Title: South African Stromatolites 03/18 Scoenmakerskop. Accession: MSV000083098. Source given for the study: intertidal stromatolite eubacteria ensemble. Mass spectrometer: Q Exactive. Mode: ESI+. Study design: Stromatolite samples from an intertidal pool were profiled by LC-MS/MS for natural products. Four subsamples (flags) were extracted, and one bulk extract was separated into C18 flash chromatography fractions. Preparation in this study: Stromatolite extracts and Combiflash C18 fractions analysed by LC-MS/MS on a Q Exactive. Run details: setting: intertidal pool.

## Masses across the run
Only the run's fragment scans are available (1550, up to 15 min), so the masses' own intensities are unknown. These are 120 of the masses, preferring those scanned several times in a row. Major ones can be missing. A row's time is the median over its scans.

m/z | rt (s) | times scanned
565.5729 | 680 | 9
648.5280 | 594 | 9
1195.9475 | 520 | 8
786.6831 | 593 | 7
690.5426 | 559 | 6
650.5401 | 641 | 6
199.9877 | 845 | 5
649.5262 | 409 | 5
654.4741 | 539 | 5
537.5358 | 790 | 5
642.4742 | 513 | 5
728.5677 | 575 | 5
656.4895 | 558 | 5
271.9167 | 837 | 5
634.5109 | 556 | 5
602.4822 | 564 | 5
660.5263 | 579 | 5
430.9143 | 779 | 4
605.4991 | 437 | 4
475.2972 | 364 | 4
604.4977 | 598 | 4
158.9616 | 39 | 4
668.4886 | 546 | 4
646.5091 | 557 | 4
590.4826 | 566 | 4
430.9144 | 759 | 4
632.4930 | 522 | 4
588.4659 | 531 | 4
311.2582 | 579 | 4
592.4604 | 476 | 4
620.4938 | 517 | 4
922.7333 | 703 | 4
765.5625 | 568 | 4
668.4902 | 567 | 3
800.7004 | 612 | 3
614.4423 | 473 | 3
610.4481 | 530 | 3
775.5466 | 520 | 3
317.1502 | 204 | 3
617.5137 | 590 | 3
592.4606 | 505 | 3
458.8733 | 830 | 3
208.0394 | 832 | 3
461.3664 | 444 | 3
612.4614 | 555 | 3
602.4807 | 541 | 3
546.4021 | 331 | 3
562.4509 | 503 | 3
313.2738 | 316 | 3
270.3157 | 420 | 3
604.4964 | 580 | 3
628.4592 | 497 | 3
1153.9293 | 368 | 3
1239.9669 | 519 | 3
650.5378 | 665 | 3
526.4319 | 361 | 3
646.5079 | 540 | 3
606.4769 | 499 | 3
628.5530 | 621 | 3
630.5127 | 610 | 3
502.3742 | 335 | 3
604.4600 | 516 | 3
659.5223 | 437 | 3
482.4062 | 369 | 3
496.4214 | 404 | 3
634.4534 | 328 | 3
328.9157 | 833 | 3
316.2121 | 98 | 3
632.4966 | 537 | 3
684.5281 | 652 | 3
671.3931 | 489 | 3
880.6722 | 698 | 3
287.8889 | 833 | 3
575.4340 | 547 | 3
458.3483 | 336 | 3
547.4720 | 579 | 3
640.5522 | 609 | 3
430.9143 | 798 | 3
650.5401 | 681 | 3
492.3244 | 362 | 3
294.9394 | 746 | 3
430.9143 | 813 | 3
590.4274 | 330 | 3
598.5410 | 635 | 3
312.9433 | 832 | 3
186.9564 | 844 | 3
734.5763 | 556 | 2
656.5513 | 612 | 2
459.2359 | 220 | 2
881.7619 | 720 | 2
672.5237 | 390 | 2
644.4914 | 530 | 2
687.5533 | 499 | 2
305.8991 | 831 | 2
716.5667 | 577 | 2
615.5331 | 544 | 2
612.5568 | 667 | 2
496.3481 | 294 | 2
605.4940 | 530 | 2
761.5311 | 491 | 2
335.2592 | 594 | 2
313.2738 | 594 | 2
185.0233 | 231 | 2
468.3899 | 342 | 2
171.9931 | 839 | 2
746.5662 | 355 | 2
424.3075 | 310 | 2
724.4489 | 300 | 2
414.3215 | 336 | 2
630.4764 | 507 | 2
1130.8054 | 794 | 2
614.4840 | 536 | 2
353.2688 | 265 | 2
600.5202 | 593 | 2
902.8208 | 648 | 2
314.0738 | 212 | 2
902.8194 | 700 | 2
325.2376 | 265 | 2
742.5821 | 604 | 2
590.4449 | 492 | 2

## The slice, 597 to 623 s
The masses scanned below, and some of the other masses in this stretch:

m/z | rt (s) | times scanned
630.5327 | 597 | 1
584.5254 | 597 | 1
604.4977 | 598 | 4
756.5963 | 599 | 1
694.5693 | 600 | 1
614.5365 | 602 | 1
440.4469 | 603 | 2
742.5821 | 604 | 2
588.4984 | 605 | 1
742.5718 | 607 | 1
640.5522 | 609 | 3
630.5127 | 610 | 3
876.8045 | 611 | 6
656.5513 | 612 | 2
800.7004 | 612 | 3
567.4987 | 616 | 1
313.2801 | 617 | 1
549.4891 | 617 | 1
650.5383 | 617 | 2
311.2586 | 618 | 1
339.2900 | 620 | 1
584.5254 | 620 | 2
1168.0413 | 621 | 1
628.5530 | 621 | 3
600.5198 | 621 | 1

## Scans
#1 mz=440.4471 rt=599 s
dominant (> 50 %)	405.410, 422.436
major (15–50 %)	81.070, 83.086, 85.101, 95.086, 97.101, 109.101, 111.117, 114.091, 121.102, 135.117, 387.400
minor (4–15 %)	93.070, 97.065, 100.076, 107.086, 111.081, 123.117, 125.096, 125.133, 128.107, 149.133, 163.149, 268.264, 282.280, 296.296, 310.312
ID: Likely formula C28H57NO2 ([M+H]+, ion C28H58NO2+). Likely class: Fatty Acyls.
Peak assignments:
81.070: C6H9+
83.086: C6H11+
85.101: C6H13+
93.070: C7H9+
95.086: C7H11+
97.065: C6H9O+
97.101: C7H13+
100.076: C5H10NO+
107.086: C8H11+
109.101: C8H13+
111.081: C7H11O+
111.117: C8H15+
114.091: C6H12NO+
125.096: C8H13O+
125.133: C9H17+
128.107: C7H14NO+
135.117: C10H15+
149.133: C11H17+
163.149: C12H19+
268.264: C17H34NO+
282.280: C18H36NO+
296.296: C19H38NO+
310.312: C20H40NO+
387.400: C28H51+
405.410: C28H53O+
422.436: C28H56NO+

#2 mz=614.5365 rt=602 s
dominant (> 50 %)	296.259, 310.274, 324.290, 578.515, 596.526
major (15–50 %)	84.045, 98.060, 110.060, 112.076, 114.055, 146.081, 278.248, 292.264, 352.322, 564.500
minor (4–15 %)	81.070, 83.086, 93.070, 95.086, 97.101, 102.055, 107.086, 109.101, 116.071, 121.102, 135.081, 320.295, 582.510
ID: Likely formula C36H71NO6 ([M+H]+, ion C36H72NO6+).
Peak assignments:
81.070: C6H9+
83.086: C6H11+
84.045: C4H6NO+
93.070: C7H9+
95.086: C7H11+
97.101: C7H13+
98.060: C5H8NO+
102.055: C4H8NO2+
107.086: C8H11+
109.101: C8H13+
110.060: C6H8NO+
112.076: C6H10NO+
114.055: C5H8NO2+
116.071: C5H10NO2+
135.081: C9H11O+
146.081: C6H12NO3+
278.248: C18H32NO+
292.264: C19H34NO+
296.259: C18H34NO2+
310.274: C19H36NO2+
320.295: C21H38NO+
324.290: C20H38NO2+
352.322: C22H42NO2+
564.500: C35H66NO4+
578.515: C36H68NO4+
582.510: C35H68NO5+
596.526: C36H70NO5+

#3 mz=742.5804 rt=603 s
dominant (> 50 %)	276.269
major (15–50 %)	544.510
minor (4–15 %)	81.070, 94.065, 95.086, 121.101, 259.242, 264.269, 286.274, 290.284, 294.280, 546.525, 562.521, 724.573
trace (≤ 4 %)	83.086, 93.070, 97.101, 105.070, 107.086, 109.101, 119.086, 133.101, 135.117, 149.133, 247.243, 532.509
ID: Likely the lipid HexCer 36:2;O3 (C42H79NO9, [M+H]+).
Peak assignments:
81.070: C6H9+
94.065: C6H8N+
95.086: C7H11+
259.242: C19H31+
264.269: C18H34N+
276.269: C19H34N+
286.274: C17H36NO2+
290.284: C20H36N+
294.280: C19H36NO+
544.510: C36H66NO2+
546.525: C36H68NO2+
562.521: C36H68NO3+
724.573: C42H78NO8+

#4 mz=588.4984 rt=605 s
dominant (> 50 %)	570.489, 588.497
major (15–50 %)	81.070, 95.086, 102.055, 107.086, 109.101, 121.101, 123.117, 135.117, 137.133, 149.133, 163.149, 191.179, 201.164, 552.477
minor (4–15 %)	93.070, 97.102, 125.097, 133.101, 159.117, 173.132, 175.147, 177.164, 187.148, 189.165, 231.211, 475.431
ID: Likely formula C37H65NO4 ([M+H]+, ion C37H66NO4+). Likely class: Prenol lipids.
Structure candidates for C37H65NO4 [M+H]+, most likely first:
15% CC(=O)NCC(O)C(O)C(O)CCC(C)C1CCC2(C)C1CCC1(C)C2CCC2C3(C)CCCC(C)(C)C3CCC21C (in silico)
7% CC(=O)OC(CN)C(O)C(O)CCC(C)C1CCC2(C)C1CCC1(C)C2CCC2C3(C)CCCC(C)(C)C3CCC21C
78% something else
Peak assignments:
81.070: C6H9+
93.070: C7H9+
95.086: C7H11+
97.102: C7H13+
102.055: C4H8NO2+
107.086: C8H11+
109.101: C8H13+
125.097: C8H13O+
133.101: C10H13+
135.117: C10H15+
137.133: C10H17+
149.133: C11H17+
159.117: C12H15+
163.149: C12H19+
173.132: C13H17+
175.147: C13H19+
177.164: C13H21+
187.148: C14H19+
189.165: C14H21+
191.179: C14H23+
201.164: C15H21+
231.211: C17H27+
475.431: C35H55+
552.477: C37H62NO2+
570.489: C37H64NO3+
588.497: C37H66NO4+ precursor

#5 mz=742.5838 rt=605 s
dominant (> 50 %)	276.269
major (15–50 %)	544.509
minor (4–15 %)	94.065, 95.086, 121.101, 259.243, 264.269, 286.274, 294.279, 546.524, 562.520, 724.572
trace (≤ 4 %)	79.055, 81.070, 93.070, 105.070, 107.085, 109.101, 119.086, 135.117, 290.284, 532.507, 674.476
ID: Likely the lipid HexCer 36:2;O3 (C42H79NO9, [M+H]+).
Peak assignments:
94.065: C6H8N+
95.086: C7H11+
259.243: C19H31+
264.269: C18H34N+
276.269: C19H34N+
286.274: C17H36NO2+
294.279: C19H36NO+
544.509: C36H66NO2+
546.524: C36H68NO2+
562.520: C36H68NO3+
724.572: C42H78NO8+

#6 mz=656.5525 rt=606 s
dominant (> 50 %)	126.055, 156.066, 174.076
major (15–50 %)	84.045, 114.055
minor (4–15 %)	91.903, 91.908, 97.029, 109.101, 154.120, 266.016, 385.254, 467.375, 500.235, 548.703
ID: By mass alone: 174.076 C7H12NO4+, 156.066 C7H10NO3+, 126.055 C6H8NO2+, 114.055 C5H8NO2+, 109.101 C8H13+, 97.029 C5H5O2+, 84.045 C4H6NO+. Possible markers: 84.045 (glutamate or glutamine fragment).

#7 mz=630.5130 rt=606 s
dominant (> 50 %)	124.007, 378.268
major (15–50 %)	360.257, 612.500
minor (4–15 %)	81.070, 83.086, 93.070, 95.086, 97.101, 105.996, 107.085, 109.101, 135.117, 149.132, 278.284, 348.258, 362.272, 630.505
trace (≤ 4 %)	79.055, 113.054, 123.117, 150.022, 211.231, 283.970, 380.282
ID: Likely formula C36H71NO5S ([M+H]+, ion C36H72NO5S+).
Structure candidates for C36H71NO5S [M+H]+, most likely first:
49% CCCCCCCCCCCCCCC=CC(O)C(CS(=O)(=O)O)NC(=O)CCCCCCCCCCCCCCCC
51% something else
Peak assignments:
81.070: C6H9+
83.086: C6H11+
93.070: C7H9+
95.086: C7H11+
97.101: C7H13+
105.996: C2H4NO2S+
107.085: C8H11+
109.101: C8H13+
124.007: C2H6NO3S+
135.117: C10H15+
149.132: C11H17+
278.284: C19H36N+
348.258: C18H38NO3S+
360.257: C19H38NO3S+
362.272: C19H40NO3S+
378.268: C19H40NO4S+

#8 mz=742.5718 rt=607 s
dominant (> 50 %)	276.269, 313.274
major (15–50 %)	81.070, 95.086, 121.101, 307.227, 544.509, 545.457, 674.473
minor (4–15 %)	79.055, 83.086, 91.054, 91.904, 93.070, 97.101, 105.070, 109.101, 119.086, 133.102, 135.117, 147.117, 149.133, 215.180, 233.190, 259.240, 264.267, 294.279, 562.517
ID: By mass alone: 149.133 C11H17+, 147.117 C11H15+, 135.117 C10H15+, 133.102 C10H13+, 119.086 C9H11+, 109.101 C8H13+, 105.070 C8H9+, 97.101 C7H13+, 95.086 C7H11+, 93.070 C7H9+, 83.086 C6H11+, 81.070 C6H9+, 79.055 C6H7+.

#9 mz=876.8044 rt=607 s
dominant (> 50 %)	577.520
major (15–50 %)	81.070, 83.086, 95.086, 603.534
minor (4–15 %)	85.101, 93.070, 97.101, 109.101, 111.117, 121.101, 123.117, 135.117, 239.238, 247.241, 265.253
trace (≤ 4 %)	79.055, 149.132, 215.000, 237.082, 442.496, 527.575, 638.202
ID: triacylglycerol; TG 52:2; C55H102O6; [M+NH4]+.
Peak assignments:
81.070: C6H9+
83.086: C6H11+
85.101: C6H13+
93.070: C7H9+
95.086: C7H11+
97.101: C7H13+
109.101: C8H13+
111.117: C8H15+
135.117: C10H15+
265.253: C18H33O+
577.520: C37H69O4+
603.534: C39H71O4+

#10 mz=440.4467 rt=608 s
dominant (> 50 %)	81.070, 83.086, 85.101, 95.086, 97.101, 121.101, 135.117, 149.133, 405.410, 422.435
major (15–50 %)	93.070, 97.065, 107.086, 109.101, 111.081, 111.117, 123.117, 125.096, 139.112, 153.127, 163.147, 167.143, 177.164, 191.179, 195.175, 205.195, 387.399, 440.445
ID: Likely formula C28H57NO2 ([M+H]+, ion C28H58NO2+).
Peak assignments:
81.070: C6H9+
83.086: C6H11+
85.101: C6H13+
93.070: C7H9+
95.086: C7H11+
97.065: C6H9O+
97.101: C7H13+
107.086: C8H11+
109.101: C8H13+
111.081: C7H11O+
111.117: C8H15+
125.096: C8H13O+
135.117: C10H15+
139.112: C9H15O+
149.133: C11H17+
153.127: C10H17O+
163.147: C12H19+
167.143: C11H19O+
177.164: C13H21+
191.179: C14H23+
195.175: C13H23O+
205.195: C15H25+
387.399: C28H51+
405.410: C28H53O+
422.435: C28H56NO+
440.445: C28H58NO2+ precursor

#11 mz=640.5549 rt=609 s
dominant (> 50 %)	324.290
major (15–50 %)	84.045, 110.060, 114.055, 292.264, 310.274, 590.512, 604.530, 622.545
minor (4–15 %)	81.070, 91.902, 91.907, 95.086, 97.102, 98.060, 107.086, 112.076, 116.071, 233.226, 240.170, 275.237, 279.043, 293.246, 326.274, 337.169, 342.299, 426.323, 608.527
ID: Likely formula C38H73NO6 ([M+H]+, ion C38H74NO6+).
Peak assignments:
81.070: C6H9+
84.045: C4H6NO+
95.086: C7H11+
97.102: C7H13+
98.060: C5H8NO+
107.086: C8H11+
110.060: C6H8NO+
112.076: C6H10NO+
114.055: C5H8NO2+
116.071: C5H10NO2+
233.226: C17H29+
275.237: C19H31O+
292.264: C19H34NO+
310.274: C19H36NO2+
324.290: C20H38NO2+
342.299: C20H40NO3+
426.323: C24H44NO5+
604.530: C38H70NO4+
608.527: C37H70NO5+

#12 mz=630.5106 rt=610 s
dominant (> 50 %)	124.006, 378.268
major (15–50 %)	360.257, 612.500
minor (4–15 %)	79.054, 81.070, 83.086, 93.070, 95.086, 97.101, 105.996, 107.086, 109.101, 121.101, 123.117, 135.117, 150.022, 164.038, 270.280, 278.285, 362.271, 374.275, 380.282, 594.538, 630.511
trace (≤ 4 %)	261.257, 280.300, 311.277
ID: Likely formula C36H71NO5S ([M+H]+, ion C36H72NO5S+). Likely class: Fatty Acyls.
Structure candidates for C36H71NO5S [M+H]+, most likely first:
49% CCCCCCCCCCCCCCC=CC(O)C(CS(=O)(=O)O)NC(=O)CCCCCCCCCCCCCCCC
51% something else
Peak assignments:
79.054: C6H7+
81.070: C6H9+
83.086: C6H11+
93.070: C7H9+
95.086: C7H11+
97.101: C7H13+
105.996: C2H4NO2S+
107.086: C8H11+
109.101: C8H13+
124.006: C2H6NO3S+
135.117: C10H15+
150.022: C4H8NO3S+
164.038: C5H10NO3S+
270.280: C17H36NO+
278.285: C19H36N+
360.257: C19H38NO3S+
362.271: C19H40NO3S+
378.268: C19H40NO4S+
380.282: C19H42NO4S+
630.511: C36H72NO5S+ precursor

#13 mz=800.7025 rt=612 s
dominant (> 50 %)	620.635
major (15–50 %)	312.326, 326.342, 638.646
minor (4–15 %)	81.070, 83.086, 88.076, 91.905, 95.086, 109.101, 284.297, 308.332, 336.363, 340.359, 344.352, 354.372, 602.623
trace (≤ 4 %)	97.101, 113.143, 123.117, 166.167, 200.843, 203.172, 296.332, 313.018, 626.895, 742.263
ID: Likely formula C47H93NO8 ([M+H]+, ion C47H94NO8+).
Peak assignments:
81.070: C6H9+
83.086: C6H11+
88.076: C4H10NO+
95.086: C7H11+
109.101: C8H13+
308.332: C21H42N+
312.326: C20H42NO+
326.342: C21H44NO+
336.363: C23H46N+
340.359: C22H46NO+
344.352: C21H46NO2+
602.623: C41H80NO+
620.635: C41H82NO2+
638.646: C41H84NO3+

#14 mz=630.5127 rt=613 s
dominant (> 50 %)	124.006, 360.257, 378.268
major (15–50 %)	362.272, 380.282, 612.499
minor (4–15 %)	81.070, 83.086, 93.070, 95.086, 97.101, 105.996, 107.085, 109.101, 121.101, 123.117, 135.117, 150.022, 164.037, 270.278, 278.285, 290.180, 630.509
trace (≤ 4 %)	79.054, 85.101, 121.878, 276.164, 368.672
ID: Likely formula C36H71NO5S ([M+H]+, ion C36H72NO5S+). Likely class: Fatty Acyls.
Structure candidates for C36H71NO5S [M+H]+, most likely first:
49% CCCCCCCCCCCCCCC=CC(O)C(CS(=O)(=O)O)NC(=O)CCCCCCCCCCCCCCCC
51% something else
Peak assignments:
81.070: C6H9+
83.086: C6H11+
93.070: C7H9+
95.086: C7H11+
97.101: C7H13+
105.996: C2H4NO2S+
107.085: C8H11+
109.101: C8H13+
124.006: C2H6NO3S+
135.117: C10H15+
150.022: C4H8NO3S+
164.037: C5H10NO3S+
278.285: C19H36N+
290.180: C14H28NO3S+
360.257: C19H38NO3S+
362.272: C19H40NO3S+
378.268: C19H40NO4S+
380.282: C19H42NO4S+
630.509: C36H72NO5S+ precursor

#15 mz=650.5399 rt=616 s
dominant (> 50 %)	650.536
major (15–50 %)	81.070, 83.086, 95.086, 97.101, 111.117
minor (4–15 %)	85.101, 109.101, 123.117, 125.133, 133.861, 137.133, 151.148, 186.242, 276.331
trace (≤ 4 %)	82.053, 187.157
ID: By mass alone: 151.148 C11H19+, 137.133 C10H17+, 125.133 C9H17+, 111.117 C8H15+, 109.101 C8H13+, 97.101 C7H13+, 95.086 C7H11+, 85.101 C6H13+, 83.086 C6H11+, 81.070 C6H9+.

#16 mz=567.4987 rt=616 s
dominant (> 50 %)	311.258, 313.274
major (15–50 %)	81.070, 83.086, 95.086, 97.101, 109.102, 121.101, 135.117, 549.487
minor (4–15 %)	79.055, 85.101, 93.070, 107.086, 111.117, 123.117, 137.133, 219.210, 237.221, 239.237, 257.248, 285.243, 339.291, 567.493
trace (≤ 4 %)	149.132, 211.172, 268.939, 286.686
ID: Likely formula C35H66O5 ([M+H]+, ion C35H67O5+). Likely class: Glycerolipids.
Peak assignments:
79.055: C6H7+
81.070: C6H9+
83.086: C6H11+
85.101: C6H13+
93.070: C7H9+
95.086: C7H11+
97.101: C7H13+
107.086: C8H11+
109.102: C8H13+
111.117: C8H15+
135.117: C10H15+
137.133: C10H17+
219.210: C16H27+
237.221: C16H29O+
239.237: C16H31O+
257.248: C16H33O2+
285.243: C17H33O3+
311.258: C19H35O3+
313.274: C19H37O3+
339.291: C21H39O3+
549.487: C35H65O4+
567.493: C35H67O5+ precursor

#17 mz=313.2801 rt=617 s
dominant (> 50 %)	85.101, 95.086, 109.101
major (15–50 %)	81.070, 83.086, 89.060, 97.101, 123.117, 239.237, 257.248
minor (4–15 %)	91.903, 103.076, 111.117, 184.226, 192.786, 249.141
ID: By mass alone: 111.117 C8H15+, 109.101 C8H13+, 103.076 C5H11O2+, 97.101 C7H13+, 95.086 C7H11+, 89.060 C4H9O2+, 85.101 C6H13+, 83.086 C6H11+, 81.070 C6H9+. Possible markers: 89.060 (polyethylene glycol unit).

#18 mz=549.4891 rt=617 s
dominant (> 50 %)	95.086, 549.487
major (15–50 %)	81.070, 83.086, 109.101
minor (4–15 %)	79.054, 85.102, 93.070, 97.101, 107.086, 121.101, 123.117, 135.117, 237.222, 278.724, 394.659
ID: Comes out with scan 16, and together they fit one molecule, C35H66O5, as [M+H]+ there and [M+H-H2O]+ here. The ion is then C35H65O4+.
Peak assignments:
79.054: C6H7+
81.070: C6H9+
83.086: C6H11+
85.102: C6H13+
93.070: C7H9+
95.086: C7H11+
97.101: C7H13+
107.086: C8H11+
109.101: C8H13+
135.117: C10H15+
237.222: C16H29O+
549.487: C35H65O4+ precursor

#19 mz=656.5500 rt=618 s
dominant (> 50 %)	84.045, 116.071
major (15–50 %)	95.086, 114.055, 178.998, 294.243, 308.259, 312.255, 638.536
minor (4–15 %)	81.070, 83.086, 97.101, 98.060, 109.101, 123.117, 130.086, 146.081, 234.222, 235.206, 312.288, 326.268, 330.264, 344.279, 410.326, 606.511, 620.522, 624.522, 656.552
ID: Likely formula C38H73NO7 ([M+H]+, ion C38H74NO7+).
Peak assignments:
81.070: C6H9+
83.086: C6H11+
84.045: C4H6NO+
95.086: C7H11+
97.101: C7H13+
98.060: C5H8NO+
109.101: C8H13+
114.055: C5H8NO2+
116.071: C5H10NO2+
130.086: C6H12NO2+
146.081: C6H12NO3+
234.222: C16H28N+
235.206: C16H27O+
294.243: C18H32NO2+
308.259: C19H34NO2+
326.268: C19H36NO3+
330.264: C18H36NO4+
344.279: C19H38NO4+
410.326: C24H44NO4+
606.511: C37H68NO5+
624.522: C37H70NO6+
638.536: C38H72NO6+
656.552: C38H74NO7+ precursor

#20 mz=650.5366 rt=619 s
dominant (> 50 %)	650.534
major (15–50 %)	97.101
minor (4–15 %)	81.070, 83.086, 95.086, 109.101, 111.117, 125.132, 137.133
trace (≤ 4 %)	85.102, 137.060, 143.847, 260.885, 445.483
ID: A weak lead: Cer 37:1;O5, C37H73NO6, [M+Na]+. Another ion of the same compound would help confirm this.
Peak assignments:
81.070: C6H9+
83.086: C6H11+
85.102: C6H13+
95.086: C7H11+
97.101: C7H13+
109.101: C8H13+
111.117: C8H15+
125.132: C9H17+
137.060: C8H9O2+
137.133: C10H17+
650.534: C37H73NNaO6+ precursor

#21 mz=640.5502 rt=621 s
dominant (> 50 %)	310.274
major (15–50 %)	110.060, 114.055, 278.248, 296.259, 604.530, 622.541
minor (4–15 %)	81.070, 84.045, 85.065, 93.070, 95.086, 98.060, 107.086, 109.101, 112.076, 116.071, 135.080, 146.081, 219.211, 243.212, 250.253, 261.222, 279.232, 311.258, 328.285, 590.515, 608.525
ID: The ion is C38H74NO6+.
Peak assignments:
81.070: C6H9+
84.045: C4H6NO+
85.065: C5H9O+
93.070: C7H9+
95.086: C7H11+
98.060: C5H8NO+
107.086: C8H11+
109.101: C8H13+
110.060: C6H8NO+
112.076: C6H10NO+
114.055: C5H8NO2+
116.071: C5H10NO2+
135.080: C9H11O+
146.081: C6H12NO3+
219.211: C16H27+
243.212: C18H27+
250.253: C17H32N+
261.222: C18H29O+
278.248: C18H32NO+
279.232: C18H31O2+
296.259: C18H34NO2+
310.274: C19H36NO2+
311.258: C19H35O3+
328.285: C19H38NO3+
590.515: C37H68NO4+
604.530: C38H70NO4+
608.525: C37H70NO5+
622.541: C38H72NO5+

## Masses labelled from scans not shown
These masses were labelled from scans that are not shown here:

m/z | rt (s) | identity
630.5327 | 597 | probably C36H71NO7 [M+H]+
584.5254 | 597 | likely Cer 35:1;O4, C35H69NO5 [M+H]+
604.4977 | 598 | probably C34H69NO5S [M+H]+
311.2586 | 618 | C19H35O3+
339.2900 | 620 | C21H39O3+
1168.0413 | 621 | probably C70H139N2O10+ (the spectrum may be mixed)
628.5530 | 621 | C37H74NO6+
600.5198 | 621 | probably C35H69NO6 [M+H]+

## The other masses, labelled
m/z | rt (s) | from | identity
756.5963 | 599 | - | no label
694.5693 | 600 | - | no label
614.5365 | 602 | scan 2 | probably C36H71NO6 [M+H]+
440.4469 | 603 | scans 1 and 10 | probably C28H57NO2 [M+H]+
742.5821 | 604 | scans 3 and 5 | likely HexCer 36:2;O3, C42H79NO9 [M+H]+
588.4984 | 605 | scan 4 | probably C37H65NO4 [M+H]+
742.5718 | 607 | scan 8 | no label
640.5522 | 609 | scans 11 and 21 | probably C38H73NO6 [M+H]+
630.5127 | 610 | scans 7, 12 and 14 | probably C36H71NO5S [M+H]+
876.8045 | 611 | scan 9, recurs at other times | TG 52:2, C55H102O6 [M+NH4]+ (perhaps background, or a peak's tail)
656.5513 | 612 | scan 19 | probably C38H73NO7 [M+H]+
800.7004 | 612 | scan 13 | probably C47H93NO8 [M+H]+
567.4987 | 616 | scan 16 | probably C35H66O5 [M+H]+
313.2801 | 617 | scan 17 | no label
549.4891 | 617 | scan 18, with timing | probably [M+H-H2O]+ of the molecule that gives 567.4987 (C35H66O5)
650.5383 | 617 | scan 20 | tentatively Cer 37:1;O5, C37H73NO6 [M+Na]+
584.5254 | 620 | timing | probably [M+NH4]+ of the molecule that gives 567.4987 (C35H66O5)

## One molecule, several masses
- At 616 s, 3 masses probably come from one molecule, C35H66O5: 567.4987 [M+H]+, 584.5254 [M+NH4]+ and 549.4891 [M+H-H2O]+.